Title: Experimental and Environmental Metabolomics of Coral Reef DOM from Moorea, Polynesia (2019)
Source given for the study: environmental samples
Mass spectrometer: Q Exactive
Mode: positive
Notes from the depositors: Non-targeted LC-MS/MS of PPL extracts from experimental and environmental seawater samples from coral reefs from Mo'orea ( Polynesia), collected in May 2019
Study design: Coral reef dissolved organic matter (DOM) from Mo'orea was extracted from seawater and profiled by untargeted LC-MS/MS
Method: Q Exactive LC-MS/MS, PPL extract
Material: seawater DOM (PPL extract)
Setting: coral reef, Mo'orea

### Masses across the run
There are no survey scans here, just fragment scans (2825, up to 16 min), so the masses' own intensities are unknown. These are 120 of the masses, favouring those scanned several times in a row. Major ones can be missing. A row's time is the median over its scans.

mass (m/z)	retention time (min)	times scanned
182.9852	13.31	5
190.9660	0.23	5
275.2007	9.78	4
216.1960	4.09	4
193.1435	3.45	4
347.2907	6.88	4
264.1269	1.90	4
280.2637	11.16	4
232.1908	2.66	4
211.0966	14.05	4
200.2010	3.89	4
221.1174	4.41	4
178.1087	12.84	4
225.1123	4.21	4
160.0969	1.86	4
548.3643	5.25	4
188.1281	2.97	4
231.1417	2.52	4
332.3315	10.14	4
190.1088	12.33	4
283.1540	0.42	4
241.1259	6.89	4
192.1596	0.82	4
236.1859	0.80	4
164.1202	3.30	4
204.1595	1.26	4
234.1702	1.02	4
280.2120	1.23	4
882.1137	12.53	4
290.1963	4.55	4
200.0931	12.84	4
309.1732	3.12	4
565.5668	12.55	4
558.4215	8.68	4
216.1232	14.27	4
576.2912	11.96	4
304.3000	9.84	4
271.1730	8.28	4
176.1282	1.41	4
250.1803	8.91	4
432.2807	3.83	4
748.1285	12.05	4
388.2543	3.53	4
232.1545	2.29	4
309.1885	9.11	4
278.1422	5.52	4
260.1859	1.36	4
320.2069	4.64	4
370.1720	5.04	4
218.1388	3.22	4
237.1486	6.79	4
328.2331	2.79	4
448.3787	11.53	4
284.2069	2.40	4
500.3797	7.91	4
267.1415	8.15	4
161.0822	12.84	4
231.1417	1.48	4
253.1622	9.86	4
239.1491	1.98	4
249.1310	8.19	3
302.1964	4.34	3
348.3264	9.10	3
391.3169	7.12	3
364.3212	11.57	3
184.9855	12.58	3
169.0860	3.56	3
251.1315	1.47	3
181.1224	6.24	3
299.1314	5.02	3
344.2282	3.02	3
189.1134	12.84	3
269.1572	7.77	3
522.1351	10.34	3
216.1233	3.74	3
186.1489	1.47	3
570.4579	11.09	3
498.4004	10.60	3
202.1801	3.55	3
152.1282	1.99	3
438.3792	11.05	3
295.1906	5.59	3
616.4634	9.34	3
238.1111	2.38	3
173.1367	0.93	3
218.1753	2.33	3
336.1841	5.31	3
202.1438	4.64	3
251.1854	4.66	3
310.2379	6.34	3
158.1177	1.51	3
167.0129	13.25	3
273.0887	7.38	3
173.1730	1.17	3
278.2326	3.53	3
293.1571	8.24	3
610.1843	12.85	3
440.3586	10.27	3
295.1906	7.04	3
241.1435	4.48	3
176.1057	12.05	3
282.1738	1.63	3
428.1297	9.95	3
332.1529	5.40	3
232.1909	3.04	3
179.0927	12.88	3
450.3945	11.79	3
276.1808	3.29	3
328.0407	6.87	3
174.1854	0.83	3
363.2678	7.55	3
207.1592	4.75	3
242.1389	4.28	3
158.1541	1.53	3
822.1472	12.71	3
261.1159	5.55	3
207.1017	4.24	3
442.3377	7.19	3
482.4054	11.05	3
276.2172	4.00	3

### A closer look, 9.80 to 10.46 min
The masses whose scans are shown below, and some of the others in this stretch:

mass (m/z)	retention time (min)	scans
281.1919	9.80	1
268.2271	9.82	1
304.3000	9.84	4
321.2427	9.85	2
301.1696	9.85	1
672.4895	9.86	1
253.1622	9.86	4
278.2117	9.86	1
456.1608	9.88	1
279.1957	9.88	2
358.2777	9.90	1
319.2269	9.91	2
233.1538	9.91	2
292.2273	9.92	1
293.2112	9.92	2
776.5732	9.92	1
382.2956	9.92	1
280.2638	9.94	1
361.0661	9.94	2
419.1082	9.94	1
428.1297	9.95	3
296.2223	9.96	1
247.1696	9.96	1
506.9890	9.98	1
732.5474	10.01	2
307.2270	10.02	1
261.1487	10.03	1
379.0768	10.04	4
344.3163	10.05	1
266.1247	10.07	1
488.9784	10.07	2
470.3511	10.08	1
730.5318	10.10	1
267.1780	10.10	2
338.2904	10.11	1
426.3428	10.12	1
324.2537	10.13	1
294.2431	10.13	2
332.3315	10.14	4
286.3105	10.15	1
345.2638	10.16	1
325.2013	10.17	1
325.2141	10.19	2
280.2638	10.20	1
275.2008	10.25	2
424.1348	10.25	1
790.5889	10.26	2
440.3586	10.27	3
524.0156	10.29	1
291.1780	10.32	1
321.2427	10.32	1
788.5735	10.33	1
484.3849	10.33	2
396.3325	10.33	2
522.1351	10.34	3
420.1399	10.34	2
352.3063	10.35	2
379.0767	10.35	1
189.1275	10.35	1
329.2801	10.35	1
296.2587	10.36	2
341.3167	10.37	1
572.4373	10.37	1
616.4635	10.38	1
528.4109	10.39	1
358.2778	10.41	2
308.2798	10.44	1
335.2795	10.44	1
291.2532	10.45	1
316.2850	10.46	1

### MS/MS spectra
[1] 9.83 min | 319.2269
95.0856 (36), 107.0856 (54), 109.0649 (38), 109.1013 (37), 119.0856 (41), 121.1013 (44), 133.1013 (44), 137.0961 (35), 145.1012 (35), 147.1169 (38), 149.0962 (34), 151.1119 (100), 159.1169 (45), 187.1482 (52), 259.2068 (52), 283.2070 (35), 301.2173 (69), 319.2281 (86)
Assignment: Composition C20H31O3+; not identified further.
Peak assignments:
- 95.0856 = C7H11+
- 107.0856 = C8H11+
- 109.0649 = C7H9O+
- 109.1013 = C8H13+
- 119.0856 = C9H11+
- 133.1013 = C10H13+
- 137.0961 = C9H13O+
- 145.1012 = C11H13+
- 147.1169 = C11H15+
- 149.0962 = C10H13O+
- 151.1119 = C10H15O+
- 159.1169 = C12H15+
- 187.1482 = C14H19+
- 259.2068 = C18H27O+ loss of C2H4O2
- 301.2173 = C20H29O2+ loss of H2O
- 319.2281 = precursor

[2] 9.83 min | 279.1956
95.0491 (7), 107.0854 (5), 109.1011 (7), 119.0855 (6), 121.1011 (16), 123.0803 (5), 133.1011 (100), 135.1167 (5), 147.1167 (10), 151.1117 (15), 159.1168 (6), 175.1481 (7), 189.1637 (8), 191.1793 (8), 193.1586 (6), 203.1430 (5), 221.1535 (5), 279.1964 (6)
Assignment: Composition C17H27O3+; not identified further.
Peak assignments:
- 95.0491 = C6H7O+
- 107.0854 = C8H11+
- 109.1011 = C8H13+
- 119.0855 = C9H11+
- 133.1011 = C10H13+
- 135.1167 = C10H15+
- 147.1167 = C11H15+
- 151.1117 = C10H15O+
- 159.1168 = C12H15+
- 175.1481 = C13H19+
- 189.1637 = C14H21+ loss of C3H6O3
- 191.1793 = C14H23+ loss of C3H4O3
- 193.1586 = C13H21O+ loss of C4H6O2
- 203.1430 = C14H19O+ loss of C3H8O2
- 221.1535 = C14H21O2+ loss of C3H6O
- 279.1964 = precursor

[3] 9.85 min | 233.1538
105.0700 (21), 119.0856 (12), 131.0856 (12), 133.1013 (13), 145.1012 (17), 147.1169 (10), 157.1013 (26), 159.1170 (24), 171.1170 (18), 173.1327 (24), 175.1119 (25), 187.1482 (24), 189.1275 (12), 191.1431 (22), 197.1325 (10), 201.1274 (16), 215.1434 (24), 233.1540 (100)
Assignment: Composition C15H21O2+; not identified further.
Peak assignments:
- 105.0700 = C8H9+
- 119.0856 = C9H11+
- 131.0856 = C10H11+
- 133.1013 = C10H13+
- 145.1012 = C11H13+ loss of C4H8O2
- 147.1169 = C11H15+ loss of C4H6O2
- 157.1013 = C12H13+ loss of C3H8O2
- 159.1170 = C12H15+ loss of C3H6O2
- 171.1170 = C13H15+ loss of C2H6O2
- 173.1327 = C13H17+ loss of C2H4O2
- 175.1119 = C12H15O+ loss of C3H6O
- 187.1482 = C14H19+ loss of CH2O2
- 189.1275 = C13H17O+ loss of C2H4O
- 191.1431 = C13H19O+ loss of C2H2O
- 197.1325 = C15H17+ loss of 2 H2O
- 201.1274 = C14H17O+ loss of CH4O
- 215.1434 = C15H19O+ loss of H2O
- 233.1540 = precursor

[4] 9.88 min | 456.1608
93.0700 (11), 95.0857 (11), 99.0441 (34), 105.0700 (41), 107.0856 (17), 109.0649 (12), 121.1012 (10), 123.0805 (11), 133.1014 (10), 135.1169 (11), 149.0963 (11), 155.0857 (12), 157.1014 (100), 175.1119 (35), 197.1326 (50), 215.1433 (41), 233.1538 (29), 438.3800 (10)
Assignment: Low-mass fragments fit 157.1014 C12H13+, 155.0857 C12H11+, 149.0963 C10H13O+, 135.1169 C10H15+, 133.1014 C10H13+, 109.0649 C7H9O+, 107.0856 C8H11+, 105.0700 C8H9+, 99.0441 C5H7O2+, 95.0857 C7H11+, 93.0700 C7H9+. Tentative formulas, best first: C28H23FNO4+ 0.17; C31H22NO3+ 0.13.

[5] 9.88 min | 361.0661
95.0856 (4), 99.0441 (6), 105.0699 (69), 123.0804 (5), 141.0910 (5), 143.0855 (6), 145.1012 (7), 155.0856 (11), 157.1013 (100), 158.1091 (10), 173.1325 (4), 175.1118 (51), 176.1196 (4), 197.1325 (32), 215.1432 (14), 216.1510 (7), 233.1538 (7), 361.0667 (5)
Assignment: Low-mass fragments fit 157.1013 C12H13+, 155.0856 C12H11+, 145.1012 C11H13+, 143.0855 C11H11+, 105.0699 C8H9+, 99.0441 C5H7O2+. Tentative formulas, best first: C16H18BrN4O+ 0.40; C19H18ClO3S+ 0.09.

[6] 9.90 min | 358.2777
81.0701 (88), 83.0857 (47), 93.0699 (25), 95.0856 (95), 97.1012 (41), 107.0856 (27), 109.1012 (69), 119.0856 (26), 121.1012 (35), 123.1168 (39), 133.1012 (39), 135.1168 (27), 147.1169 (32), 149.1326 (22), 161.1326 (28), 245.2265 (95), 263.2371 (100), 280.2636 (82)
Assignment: Formula C20H39NO2S ([M+H]+), rings plus double bonds: 2. No structure assigned.
Peak assignments:
- 81.0701 = C6H9+
- 83.0857 = C6H11+
- 93.0699 = C7H9+
- 95.0856 = C7H11+
- 97.1012 = C7H13+
- 107.0856 = C8H11+
- 109.1012 = C8H13+
- 119.0856 = C9H11+
- 123.1168 = C9H15+
- 133.1012 = C10H13+
- 135.1168 = C10H15+
- 147.1169 = C11H15+
- 149.1326 = C11H17+
- 161.1326 = C12H17+
- 245.2265 = C18H29+
- 263.2371 = C18H31O+
- 280.2636 = C18H34NO+ loss of C2H6OS

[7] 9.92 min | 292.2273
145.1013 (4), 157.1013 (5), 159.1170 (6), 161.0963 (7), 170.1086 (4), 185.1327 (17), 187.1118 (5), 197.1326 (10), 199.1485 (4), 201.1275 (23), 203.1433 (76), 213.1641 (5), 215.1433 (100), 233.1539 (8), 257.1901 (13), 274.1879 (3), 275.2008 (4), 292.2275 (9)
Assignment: C18H30NO2+; most likely C18H26O2 as [M+NH4]+. No structure assigned.
Peak assignments:
- 145.1013 = C11H13+
- 157.1013 = C12H13+
- 159.1170 = C12H15+
- 161.0963 = C11H13O+
- 197.1326 = C15H17+
- 199.1485 = C15H19+
- 203.1433 = C14H19O+ loss of C4H11NO
- 213.1641 = C16H21+
- 215.1433 = C15H19O+
- 233.1539 = C15H21O2+ loss of C3H9N
- 257.1901 = C18H25O+ loss of H2O + NH3
- 275.2008 = C18H27O2+ loss of NH3
- 292.2275 = precursor

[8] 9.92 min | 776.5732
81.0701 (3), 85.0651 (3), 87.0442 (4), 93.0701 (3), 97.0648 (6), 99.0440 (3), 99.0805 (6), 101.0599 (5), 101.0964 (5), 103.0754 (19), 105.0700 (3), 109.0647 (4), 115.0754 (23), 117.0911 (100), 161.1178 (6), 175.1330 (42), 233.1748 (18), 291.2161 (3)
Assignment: C38H82NO14+; most likely C38H78O14 as [M+NH4]+. No structure assigned.
Peak assignments:
- 97.0648 = C6H9O+
- 99.0805 = C6H11O+
- 101.0599 = C5H9O2+
- 101.0964 = C6H13O+
- 103.0754 = C5H11O2+
- 115.0754 = C6H11O2+
- 117.0911 = C6H13O2+
- 161.1178 = C8H17O3+
- 175.1330 = C9H19O3+
- 233.1748 = C12H25O4+
Possible structures for C38H78O14 [M+NH4]+ (probability):
- 13% CCOCC(O)COC(C)COC(C)COC(C)COC(C)COC(C)COC(C)COC(C)COC(C)COC(C)COC(C)COC(C)CO
- 8% CC(O)COC(C)COC(C)COC(C)COC(C)COC(C)COC(C)COC(C)COC(C)COC(C)COC(C)COC(C)COCCO (in silico)
- 6% CC(CO)OCC(C)OCC(C)OCC(C)OCC(C)OCC(C)OCC(C)OCC(C)OCC(C)OCC(C)OCC(C)OCC(C)OCCO (in silico)
- 73% none of these

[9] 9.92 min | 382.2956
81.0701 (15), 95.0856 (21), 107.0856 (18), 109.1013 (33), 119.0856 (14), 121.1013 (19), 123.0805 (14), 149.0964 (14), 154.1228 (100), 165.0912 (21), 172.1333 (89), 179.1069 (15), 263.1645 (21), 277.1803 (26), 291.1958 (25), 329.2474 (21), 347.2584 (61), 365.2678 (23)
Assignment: Composition C22H40NO4+; not identified further.
Peak assignments:
- 81.0701 = C6H9+
- 95.0856 = C7H11+
- 107.0856 = C8H11+
- 109.1013 = C8H13+
- 119.0856 = C9H11+
- 149.0964 = C10H13O+
- 154.1228 = C9H16NO+
- 165.0912 = C10H13O2+
- 172.1333 = C9H18NO2+
- 179.1069 = C11H15O2+
- 329.2474 = C22H33O2+ loss of 2 H2O + NH3
- 347.2584 = C22H35O3+ loss of H2O + NH3

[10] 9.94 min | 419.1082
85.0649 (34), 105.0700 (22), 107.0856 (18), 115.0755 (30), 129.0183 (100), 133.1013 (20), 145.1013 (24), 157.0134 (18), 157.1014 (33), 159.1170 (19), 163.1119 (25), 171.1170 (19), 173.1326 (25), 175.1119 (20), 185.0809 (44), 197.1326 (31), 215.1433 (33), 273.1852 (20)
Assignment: Low-mass fragments fit 173.1326 C13H17+, 171.1170 C13H15+, 163.1119 C11H15O+, 159.1170 C12H15+, 157.1014 C12H13+, 157.0134 C6H5O5+, 145.1013 C11H13+, 133.1013 C10H13+, 129.0183 C5H5O4+, 115.0755 C6H11O2+, 107.0856 C8H11+, 105.0700 C8H9+, 85.0649 C5H9O+. Tentative formulas, best first: C15H25NaO10P+ 0.18; C19H19N2O9+ 0.17.

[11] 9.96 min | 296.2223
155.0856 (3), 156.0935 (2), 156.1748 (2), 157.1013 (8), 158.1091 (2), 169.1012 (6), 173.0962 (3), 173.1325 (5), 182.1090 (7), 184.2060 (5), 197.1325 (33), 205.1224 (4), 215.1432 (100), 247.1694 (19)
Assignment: C17H30NO3+; most likely C17H26O3 as [M+NH4]+. No structure assigned.
Peak assignments:
- 157.1013 = C12H13+
- 184.2060 = C12H26N+
- 197.1325 = C15H17+
- 215.1432 = C15H19O+
- 247.1694 = C16H23O2+

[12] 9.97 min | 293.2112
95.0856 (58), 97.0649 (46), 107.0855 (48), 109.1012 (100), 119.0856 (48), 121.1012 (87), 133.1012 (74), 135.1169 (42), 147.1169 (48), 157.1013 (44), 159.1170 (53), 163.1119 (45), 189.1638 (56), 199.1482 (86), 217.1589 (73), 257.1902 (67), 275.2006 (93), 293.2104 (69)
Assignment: C18H29O3+; most likely C18H28O3 as [M+H]+. No structure assigned.
Peak assignments:
- 95.0856 = C7H11+
- 97.0649 = C6H9O+
- 107.0855 = C8H11+
- 109.1012 = C8H13+
- 119.0856 = C9H11+
- 133.1012 = C10H13+
- 135.1169 = C10H15+
- 147.1169 = C11H15+
- 157.1013 = C12H13+
- 159.1170 = C12H15+
- 163.1119 = C11H15O+
- 189.1638 = C14H21+
- 199.1482 = C15H19+
- 217.1589 = C15H21O+ loss of C3H8O2
- 257.1902 = C18H25O+ loss of 2 H2O
- 275.2006 = C18H27O2+ loss of H2O
- 293.2104 = precursor

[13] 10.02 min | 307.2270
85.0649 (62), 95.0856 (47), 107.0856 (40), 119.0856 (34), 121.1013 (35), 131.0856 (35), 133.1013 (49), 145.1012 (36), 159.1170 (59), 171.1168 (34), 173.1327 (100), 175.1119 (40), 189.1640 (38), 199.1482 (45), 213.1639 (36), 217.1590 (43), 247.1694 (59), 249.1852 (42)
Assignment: Composition C19H31O3+; not identified further.
Peak assignments:
- 85.0649 = C5H9O+
- 95.0856 = C7H11+
- 107.0856 = C8H11+
- 119.0856 = C9H11+
- 131.0856 = C10H11+
- 133.1013 = C10H13+
- 145.1012 = C11H13+
- 159.1170 = C12H15+
- 173.1327 = C13H17+
- 175.1119 = C12H15O+
- 189.1640 = C14H21+
- 213.1639 = C16H21+
- 217.1590 = C15H21O+ loss of C4H10O2
- 247.1694 = C16H23O2+ loss of C3H8O
- 249.1852 = C16H25O2+ loss of C3H6O
Possible structures for C19H30O3 [M+H]+ (probability):
- 4% C=C1CCC2C(C)(C(=O)OC)CCCC2(C)C1CCC(C)=O
- 4% Oxandrolone, CC12COC(=O)CC1CCC1C2CCC2(C)C1CCC2(C)O
- 3% C=C1CCC2C3(C)COC(C)(C)OC3CCC2(C)C1CC=O
- 3% C=C1CCC2C(C)(C(=O)OC)CCCC2(C)C1CC=COC
- 86% none of these

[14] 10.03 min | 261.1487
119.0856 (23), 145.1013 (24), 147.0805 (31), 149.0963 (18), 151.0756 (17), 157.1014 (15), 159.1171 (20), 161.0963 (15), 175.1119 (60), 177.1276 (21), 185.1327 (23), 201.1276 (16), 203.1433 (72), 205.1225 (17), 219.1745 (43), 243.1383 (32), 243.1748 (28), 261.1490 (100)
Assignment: Composition C16H21O3+; not identified further.
Peak assignments:
- 119.0856 = C9H11+
- 145.1013 = C11H13+
- 147.0805 = C10H11O+
- 149.0963 = C10H13O+
- 151.0756 = C9H11O2+
- 157.1014 = C12H13+
- 159.1171 = C12H15+
- 161.0963 = C11H13O+
- 175.1119 = C12H15O+ loss of C4H6O2
- 177.1276 = C12H17O+ loss of C4H4O2
- 185.1327 = C14H17+ loss of C2H4O3
- 201.1276 = C14H17O+ loss of C2H4O2
- 203.1433 = C14H19O+ loss of C2H2O2
- 205.1225 = C13H17O2+ loss of C3H4O
- 243.1383 = C16H19O2+ loss of H2O
- 261.1490 = precursor

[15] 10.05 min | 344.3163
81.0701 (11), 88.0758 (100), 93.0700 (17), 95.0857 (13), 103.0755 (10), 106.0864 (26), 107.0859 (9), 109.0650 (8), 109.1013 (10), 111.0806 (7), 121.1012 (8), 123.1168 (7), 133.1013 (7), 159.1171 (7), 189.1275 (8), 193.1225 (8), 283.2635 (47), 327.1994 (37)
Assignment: Ion formula probably C20H42NO3+.
Peak assignments:
- 81.0701 = C6H9+
- 88.0758 = C4H10NO+
- 93.0700 = C7H9+
- 95.0857 = C7H11+
- 103.0755 = C5H11O2+
- 106.0864 = C4H12NO2+
- 107.0859 = C8H11+
- 109.0650 = C7H9O+
- 109.1013 = C8H13+
- 111.0806 = C7H11O+
- 123.1168 = C9H15+
- 133.1013 = C10H13+
- 159.1171 = C12H15+
- 283.2635 = C18H35O2+ loss of C2H7NO
Possible structures for C20H41NO3 [M+H]+ (probability):
- 20% N,N-bis(2-hydroxyethyl)hexadecanamide, CCCCCCCCCCCCCCCC(=O)N(CCO)CCO
- 80% none of these

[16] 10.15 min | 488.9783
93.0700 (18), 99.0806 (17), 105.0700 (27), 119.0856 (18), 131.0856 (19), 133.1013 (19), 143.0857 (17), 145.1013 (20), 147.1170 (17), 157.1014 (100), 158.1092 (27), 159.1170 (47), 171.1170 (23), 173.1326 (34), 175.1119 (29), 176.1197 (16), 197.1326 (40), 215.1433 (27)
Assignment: Low-mass fragments fit 173.1326 C13H17+, 171.1170 C13H15+, 159.1170 C12H15+, 157.1014 C12H13+, 147.1170 C11H15+, 145.1013 C11H13+, 143.0857 C11H11+, 133.1013 C10H13+, 131.0856 C10H11+, 119.0856 C9H11+, 105.0700 C8H9+, 99.0806 C6H11O+, 93.0700 C7H9+.

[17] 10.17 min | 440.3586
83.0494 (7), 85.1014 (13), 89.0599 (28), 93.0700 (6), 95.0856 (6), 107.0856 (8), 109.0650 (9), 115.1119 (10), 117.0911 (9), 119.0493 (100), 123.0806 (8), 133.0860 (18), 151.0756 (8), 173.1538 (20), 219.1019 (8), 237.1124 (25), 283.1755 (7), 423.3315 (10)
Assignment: C22H50NO7+; most likely C22H46O7 as [M+NH4]+. No structure assigned. Likely class: Organooxygen compounds. This scan alone may not settle the call.
Peak assignments:
- 83.0494 = C5H7O+
- 85.1014 = C6H13+
- 89.0599 = C4H9O2+
- 93.0700 = C7H9+
- 95.0856 = C7H11+
- 107.0856 = C8H11+
- 109.0650 = C7H9O+
- 115.1119 = C7H15O+
- 117.0911 = C6H13O2+
- 119.0493 = C8H7O+
- 133.0860 = C6H13O3+
- 151.0756 = C9H11O2+
- 173.1538 = C10H21O2+
- 283.1755 = C12H27O7+
- 423.3315 = C22H47O7+ loss of NH3
Possible structures for C22H46O7 [M+NH4]+ (probability):
- 41% CCCCCCCCCCOCCOCCOCCOCCOCCOCCO
- 5% CC(C)CCCCCCCOCCOCCOCCOCCOCCOCCO
- 54% none of these

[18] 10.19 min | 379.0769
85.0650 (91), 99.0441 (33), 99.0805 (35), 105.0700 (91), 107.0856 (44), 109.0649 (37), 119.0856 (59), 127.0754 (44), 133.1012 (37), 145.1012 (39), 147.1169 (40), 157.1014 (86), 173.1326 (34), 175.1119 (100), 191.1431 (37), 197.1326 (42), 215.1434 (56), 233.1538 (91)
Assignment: Low-mass fragments fit 173.1326 C13H17+, 157.1014 C12H13+, 147.1169 C11H15+, 145.1012 C11H13+, 133.1012 C10H13+, 127.0754 C7H11O2+, 119.0856 C9H11+, 109.0649 C7H9O+, 107.0856 C8H11+, 105.0700 C8H9+, 99.0805 C6H11O+, 99.0441 C5H7O2+, 85.0650 C5H9O+.

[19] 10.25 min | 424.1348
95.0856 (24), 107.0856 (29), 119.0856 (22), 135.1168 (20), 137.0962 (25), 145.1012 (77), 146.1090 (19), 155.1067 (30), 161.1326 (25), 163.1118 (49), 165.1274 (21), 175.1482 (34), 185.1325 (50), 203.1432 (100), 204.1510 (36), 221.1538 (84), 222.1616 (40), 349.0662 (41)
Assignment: Low-mass fragments fit 165.1274 C11H17O+, 163.1118 C11H15O+, 161.1326 C12H17+, 155.1067 C9H15O2+, 145.1012 C11H13+, 137.0962 C9H13O+, 135.1168 C10H15+, 119.0856 C9H11+, 107.0856 C8H11+, 95.0856 C7H11+. Tentative formulas, best first: C18H22N3O9+ 0.32.

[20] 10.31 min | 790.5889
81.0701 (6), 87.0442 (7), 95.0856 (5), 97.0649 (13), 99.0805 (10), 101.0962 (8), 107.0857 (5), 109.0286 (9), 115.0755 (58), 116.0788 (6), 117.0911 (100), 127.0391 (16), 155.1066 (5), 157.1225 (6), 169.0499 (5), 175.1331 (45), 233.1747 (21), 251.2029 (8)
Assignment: [M+NH4]+ of C39H80O14, probably CC(O)COC(C)COC(C)COC(C)COC(C)COC(C)COC(C)COC(C)COC(C)COC(C)COC(C)COC(C)COC(C)CO. Likely class: Organooxygen compounds.
Peak assignments:
- 81.0701 = C6H9+
- 87.0442 = C4H7O2+
- 95.0856 = C7H11+
- 97.0649 = C6H9O+
- 99.0805 = C6H11O+
- 101.0962 = C6H13O+
- 107.0857 = C8H11+
- 109.0286 = C6H5O2+
- 115.0755 = C6H11O2+
- 117.0911 = C6H13O2+
- 127.0391 = C6H7O3+
- 155.1066 = C9H15O2+
- 157.1225 = C9H17O2+
- 169.0499 = C8H9O4+
- 175.1331 = C9H19O3+
- 233.1747 = C12H25O4+
Possible structures for C39H80O14 [M+NH4]+ (probability):
- 73% CC(O)COC(C)COC(C)COC(C)COC(C)COC(C)COC(C)COC(C)COC(C)COC(C)COC(C)COC(C)COC(C)CO
- 27% none of these

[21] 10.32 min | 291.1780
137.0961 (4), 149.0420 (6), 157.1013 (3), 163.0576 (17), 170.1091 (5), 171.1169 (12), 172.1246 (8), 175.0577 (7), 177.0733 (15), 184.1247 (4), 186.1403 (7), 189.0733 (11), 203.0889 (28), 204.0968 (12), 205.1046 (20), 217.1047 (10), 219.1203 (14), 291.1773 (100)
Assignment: Ion formula probably C18H27OS+. This scan alone may not settle the call.
Peak assignments:
- 137.0961 = C9H13O+
- 149.0420 = C9H9S+
- 157.1013 = C12H13+
- 163.0576 = C10H11S+
- 170.1091 = C13H14+•
- 171.1169 = C13H15+
- 172.1246 = C13H16+•
- 175.0577 = C11H11S+
- 177.0733 = C11H13S+
- 184.1247 = C14H16+•
- 186.1403 = C14H18+•
- 189.0733 = C12H13S+
- 203.0889 = C13H15S+ loss of C5H12O
- 204.0968 = C13H16S+•
- 205.1046 = C13H17S+ loss of C5H10O
- 217.1047 = C14H17S+ loss of C4H10O
- 219.1203 = C14H19S+ loss of C4H8O
- 291.1773 = precursor

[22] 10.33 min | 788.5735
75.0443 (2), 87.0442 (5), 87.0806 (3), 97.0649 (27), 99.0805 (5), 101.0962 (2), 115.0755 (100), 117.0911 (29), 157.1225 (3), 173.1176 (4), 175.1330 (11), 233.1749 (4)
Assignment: Ion formula probably C39H82NO14+.
Peak assignments:
- 87.0442 = C4H7O2+
- 97.0649 = C6H9O+
- 99.0805 = C6H11O+
- 115.0755 = C6H11O2+
- 117.0911 = C6H13O2+
- 175.1330 = C9H19O3+
- 233.1749 = C12H25O4+
Possible structures for C39H78O14 [M+NH4]+ (probability):
- 16% CC(O)COC(C)COC(C)COC(C)COC(C)COC(C)COC(C)COC(C)COC(C)COC(C)COC(C)COC(C)COCC1CO1 (in silico)
- 84% none of these

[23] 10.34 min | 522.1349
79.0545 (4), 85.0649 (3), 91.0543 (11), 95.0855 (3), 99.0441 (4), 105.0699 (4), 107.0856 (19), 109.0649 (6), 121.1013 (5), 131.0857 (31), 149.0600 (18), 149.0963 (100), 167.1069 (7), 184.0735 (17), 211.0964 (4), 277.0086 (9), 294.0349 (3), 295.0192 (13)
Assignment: Low-mass fragments fit 167.1069 C10H15O2+, 149.0963 C10H13O+, 131.0857 C10H11+, 109.0649 C7H9O+, 107.0856 C8H11+, 91.0543 C7H7+.

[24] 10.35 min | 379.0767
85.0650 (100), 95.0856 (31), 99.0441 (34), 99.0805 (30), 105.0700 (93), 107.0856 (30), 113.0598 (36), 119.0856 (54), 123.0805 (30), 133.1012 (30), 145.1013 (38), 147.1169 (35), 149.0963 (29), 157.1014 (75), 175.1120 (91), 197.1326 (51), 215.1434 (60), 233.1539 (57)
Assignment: Low-mass fragments fit 157.1014 C12H13+, 149.0963 C10H13O+, 147.1169 C11H15+, 145.1013 C11H13+, 133.1012 C10H13+, 119.0856 C9H11+, 113.0598 C6H9O2+, 107.0856 C8H11+, 105.0700 C8H9+, 99.0805 C6H11O+, 99.0441 C5H7O2+, 95.0856 C7H11+, 85.0650 C5H9O+.

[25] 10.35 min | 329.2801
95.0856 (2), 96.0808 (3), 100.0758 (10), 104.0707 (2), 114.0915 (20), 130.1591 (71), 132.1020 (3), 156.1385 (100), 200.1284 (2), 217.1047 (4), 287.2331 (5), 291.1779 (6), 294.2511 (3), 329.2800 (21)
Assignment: Ion formula probably C18H37N2O3+. Another ion of the same compound would help confirm this.
Peak assignments:
- 100.0758 = C5H10NO+
- 114.0915 = C6H12NO+
- 130.1591 = C8H20N+
- 156.1385 = C9H18NO+
- 287.2331 = C15H31N2O3+ loss of C3H6
- 329.2800 = precursor

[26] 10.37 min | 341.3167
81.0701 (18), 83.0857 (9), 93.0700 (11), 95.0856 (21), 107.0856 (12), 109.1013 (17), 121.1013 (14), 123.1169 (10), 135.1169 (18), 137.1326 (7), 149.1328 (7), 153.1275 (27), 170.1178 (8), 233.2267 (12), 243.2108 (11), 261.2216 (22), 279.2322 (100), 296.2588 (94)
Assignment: Ion formula probably C20H41N2O2+. Another ion of the same compound would help confirm this.
Peak assignments:
- 81.0701 = C6H9+
- 83.0857 = C6H11+
- 93.0700 = C7H9+
- 95.0856 = C7H11+
- 107.0856 = C8H11+
- 109.1013 = C8H13+
- 123.1169 = C9H15+
- 135.1169 = C10H15+
- 137.1326 = C10H17+
- 149.1328 = C11H17+
- 153.1275 = C10H17O+
- 170.1178 = C9H16NO2+
- 233.2267 = C17H29+
- 296.2588 = C18H34NO2+ loss of C2H7N

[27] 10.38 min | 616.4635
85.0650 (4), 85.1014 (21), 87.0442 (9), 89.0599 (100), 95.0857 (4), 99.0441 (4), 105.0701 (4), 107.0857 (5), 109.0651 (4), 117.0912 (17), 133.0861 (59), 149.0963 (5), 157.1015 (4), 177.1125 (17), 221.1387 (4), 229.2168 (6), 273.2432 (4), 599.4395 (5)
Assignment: [M+NH4]+ of C30H62O11; a weak lead is CCCCCCCCCCOCCOCCOCCOCCOCCOCCOCCOCCOCCOCCO or something close to it. Likely class: Organooxygen compounds.
Peak assignments:
- 85.1014 = C6H13+
- 87.0442 = C4H7O2+
- 89.0599 = C4H9O2+
- 105.0701 = C8H9+
- 107.0857 = C8H11+
- 117.0912 = C6H13O2+
- 133.0861 = C6H13O3+
- 149.0963 = C10H13O+
- 177.1125 = C8H17O4+
- 221.1387 = C10H21O5+
- 229.2168 = C14H29O2+
- 273.2432 = C16H33O3+
Possible structures for C30H62O11 [M+NH4]+ (probability):
- 35% CCCCCCCCCCOCCOCCOCCOCCOCCOCCOCCOCCOCCOCCO
- 65% none of these

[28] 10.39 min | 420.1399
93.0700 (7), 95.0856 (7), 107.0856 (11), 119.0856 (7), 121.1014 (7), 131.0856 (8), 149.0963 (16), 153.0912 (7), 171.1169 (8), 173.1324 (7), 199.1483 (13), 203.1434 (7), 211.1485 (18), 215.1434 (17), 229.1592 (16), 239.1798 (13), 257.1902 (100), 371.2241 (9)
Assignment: Low-mass fragments fit 173.1324 C13H17+, 171.1169 C13H15+, 153.0912 C9H13O2+, 149.0963 C10H13O+, 131.0856 C10H11+, 119.0856 C9H11+, 107.0856 C8H11+, 95.0856 C7H11+, 93.0700 C7H9+. Tentative formulas, best first: C22H27ClNO3S+ 0.18.

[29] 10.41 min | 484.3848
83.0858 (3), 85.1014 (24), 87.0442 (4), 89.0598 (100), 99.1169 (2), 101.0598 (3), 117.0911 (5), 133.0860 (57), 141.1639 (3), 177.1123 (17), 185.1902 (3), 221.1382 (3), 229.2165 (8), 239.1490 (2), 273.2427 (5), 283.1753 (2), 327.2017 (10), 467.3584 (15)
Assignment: [M+NH4]+ of C24H50O8; a weak lead is CCCCCCCCCCOCCOCCOCCOCCOCCOCCOCCO or something close to it. Likely class: Organooxygen compounds.
Peak assignments:
- 85.1014 = C6H13+
- 89.0598 = C4H9O2+
- 117.0911 = C6H13O2+
- 133.0860 = C6H13O3+
- 177.1123 = C8H17O4+
- 229.2165 = C14H29O2+
- 327.2017 = C14H31O8+
- 467.3584 = C24H51O8+ loss of NH3

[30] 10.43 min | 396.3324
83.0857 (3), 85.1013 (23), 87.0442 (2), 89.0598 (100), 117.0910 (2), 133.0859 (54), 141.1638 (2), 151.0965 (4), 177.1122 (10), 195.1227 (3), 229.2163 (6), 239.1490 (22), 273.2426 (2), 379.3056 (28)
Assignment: [M+NH4]+ of C20H42O6; a weak lead is 2-[2-[2-[2-(2-decoxyethoxy)ethoxy]ethoxy]ethoxy]ethanol, CCCCCCCCCCOCCOCCOCCOCCOCCO or something close to it. Likely class: Organooxygen compounds.
Peak assignments:
- 85.1013 = C6H13+
- 89.0598 = C4H9O2+
- 133.0859 = C6H13O3+
- 151.0965 = C6H15O4+
- 177.1122 = C8H17O4+
- 239.1490 = C10H23O6+
- 379.3056 = C20H43O6+ loss of NH3

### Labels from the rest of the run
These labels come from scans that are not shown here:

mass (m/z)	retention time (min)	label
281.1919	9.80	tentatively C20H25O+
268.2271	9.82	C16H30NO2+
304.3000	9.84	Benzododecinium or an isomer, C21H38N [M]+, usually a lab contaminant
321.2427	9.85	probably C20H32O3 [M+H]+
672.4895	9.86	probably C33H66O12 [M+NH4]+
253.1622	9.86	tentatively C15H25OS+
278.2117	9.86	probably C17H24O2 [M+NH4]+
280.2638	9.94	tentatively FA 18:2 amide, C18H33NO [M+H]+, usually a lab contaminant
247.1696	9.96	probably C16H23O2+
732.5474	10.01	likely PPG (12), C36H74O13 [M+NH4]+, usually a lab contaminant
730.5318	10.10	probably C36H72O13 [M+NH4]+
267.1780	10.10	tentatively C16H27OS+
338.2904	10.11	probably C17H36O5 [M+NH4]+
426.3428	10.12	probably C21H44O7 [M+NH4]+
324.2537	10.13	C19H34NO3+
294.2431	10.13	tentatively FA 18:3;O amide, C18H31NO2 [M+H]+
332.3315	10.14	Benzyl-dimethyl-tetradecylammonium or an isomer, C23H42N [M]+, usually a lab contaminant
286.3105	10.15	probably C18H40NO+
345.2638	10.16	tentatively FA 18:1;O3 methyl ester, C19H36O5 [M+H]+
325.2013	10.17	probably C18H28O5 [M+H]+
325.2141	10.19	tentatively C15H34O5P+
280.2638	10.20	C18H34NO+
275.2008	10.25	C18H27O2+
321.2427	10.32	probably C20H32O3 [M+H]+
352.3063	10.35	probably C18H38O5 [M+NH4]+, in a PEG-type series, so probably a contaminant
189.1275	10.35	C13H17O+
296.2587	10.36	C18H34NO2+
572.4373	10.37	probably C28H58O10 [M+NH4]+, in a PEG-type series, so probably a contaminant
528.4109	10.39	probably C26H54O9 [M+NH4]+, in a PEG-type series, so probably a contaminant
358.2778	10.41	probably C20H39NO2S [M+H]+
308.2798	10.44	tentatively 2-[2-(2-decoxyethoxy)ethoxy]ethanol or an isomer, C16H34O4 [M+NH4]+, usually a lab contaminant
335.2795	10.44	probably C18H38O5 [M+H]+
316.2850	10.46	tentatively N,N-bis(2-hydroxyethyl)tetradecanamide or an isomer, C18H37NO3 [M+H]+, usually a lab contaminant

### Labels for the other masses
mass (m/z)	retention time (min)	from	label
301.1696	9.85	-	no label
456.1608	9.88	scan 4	no label
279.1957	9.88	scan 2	C17H27O3+
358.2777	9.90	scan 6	probably C20H39NO2S [M+H]+
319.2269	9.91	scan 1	C20H31O3+
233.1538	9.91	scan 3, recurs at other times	C15H21O2+ (perhaps background, or a peak's tail)
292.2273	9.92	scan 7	probably C18H26O2 [M+NH4]+
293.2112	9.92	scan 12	probably C18H28O3 [M+H]+
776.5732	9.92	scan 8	probably C38H78O14 [M+NH4]+
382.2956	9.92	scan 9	C22H40NO4+
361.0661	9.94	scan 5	no label
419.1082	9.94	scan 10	no label
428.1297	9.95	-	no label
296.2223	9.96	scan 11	probably C17H26O3 [M+NH4]+
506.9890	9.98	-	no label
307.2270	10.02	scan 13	C19H31O3+
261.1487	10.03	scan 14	C16H21O3+
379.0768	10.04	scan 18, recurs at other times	no label (perhaps background, or a peak's tail)
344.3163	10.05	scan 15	tentatively C20H42NO3+
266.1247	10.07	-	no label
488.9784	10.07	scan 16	no label
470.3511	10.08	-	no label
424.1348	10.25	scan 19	no label
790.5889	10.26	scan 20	likely CC(O)COC(C)COC(C)COC(C)COC(C)COC(C)COC(C)COC(C)COC(C)COC(C)COC(C)COC(C)COC(C)CO, C39H80O14 [M+NH4]+, usually a lab contaminant
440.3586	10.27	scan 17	probably C22H46O7 [M+NH4]+, in a PEG-type series, so probably a contaminant
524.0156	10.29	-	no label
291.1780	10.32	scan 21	tentatively C18H27OS+
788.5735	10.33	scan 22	tentatively C39H82NO14+
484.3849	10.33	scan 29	tentatively CCCCCCCCCCOCCOCCOCCOCCOCCOCCOCCO or an isomer, C24H50O8 [M+NH4]+, usually a lab contaminant
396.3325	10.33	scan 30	tentatively 2-[2-[2-[2-(2-decoxyethoxy)ethoxy]ethoxy]ethoxy]ethanol or an isomer, C20H42O6 [M+NH4]+, usually a lab contaminant
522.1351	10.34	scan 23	no label
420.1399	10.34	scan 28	no label
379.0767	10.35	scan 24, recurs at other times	no label (perhaps background, or a peak's tail)
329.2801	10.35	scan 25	tentatively C18H37N2O3+
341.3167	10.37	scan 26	tentatively C20H41N2O2+
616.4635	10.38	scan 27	tentatively CCCCCCCCCCOCCOCCOCCOCCOCCOCCOCCOCCOCCOCCO or an isomer, C30H62O11 [M+NH4]+, usually a lab contaminant
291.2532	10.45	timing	probably [M+H]+ of the molecule that gives 308.2798 (tentatively 2-[2-(2-decoxyethoxy)ethoxy]ethanol or an isomer), usually a lab contaminant

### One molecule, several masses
- At 10.44 min, 2 masses probably come from one molecule, tentatively 2-[2-(2-decoxyethoxy)ethoxy]ethanol or an isomer (C16H34O4), usually a lab contaminant: 308.2798 [M+NH4]+ and 291.2532 [M+H]+.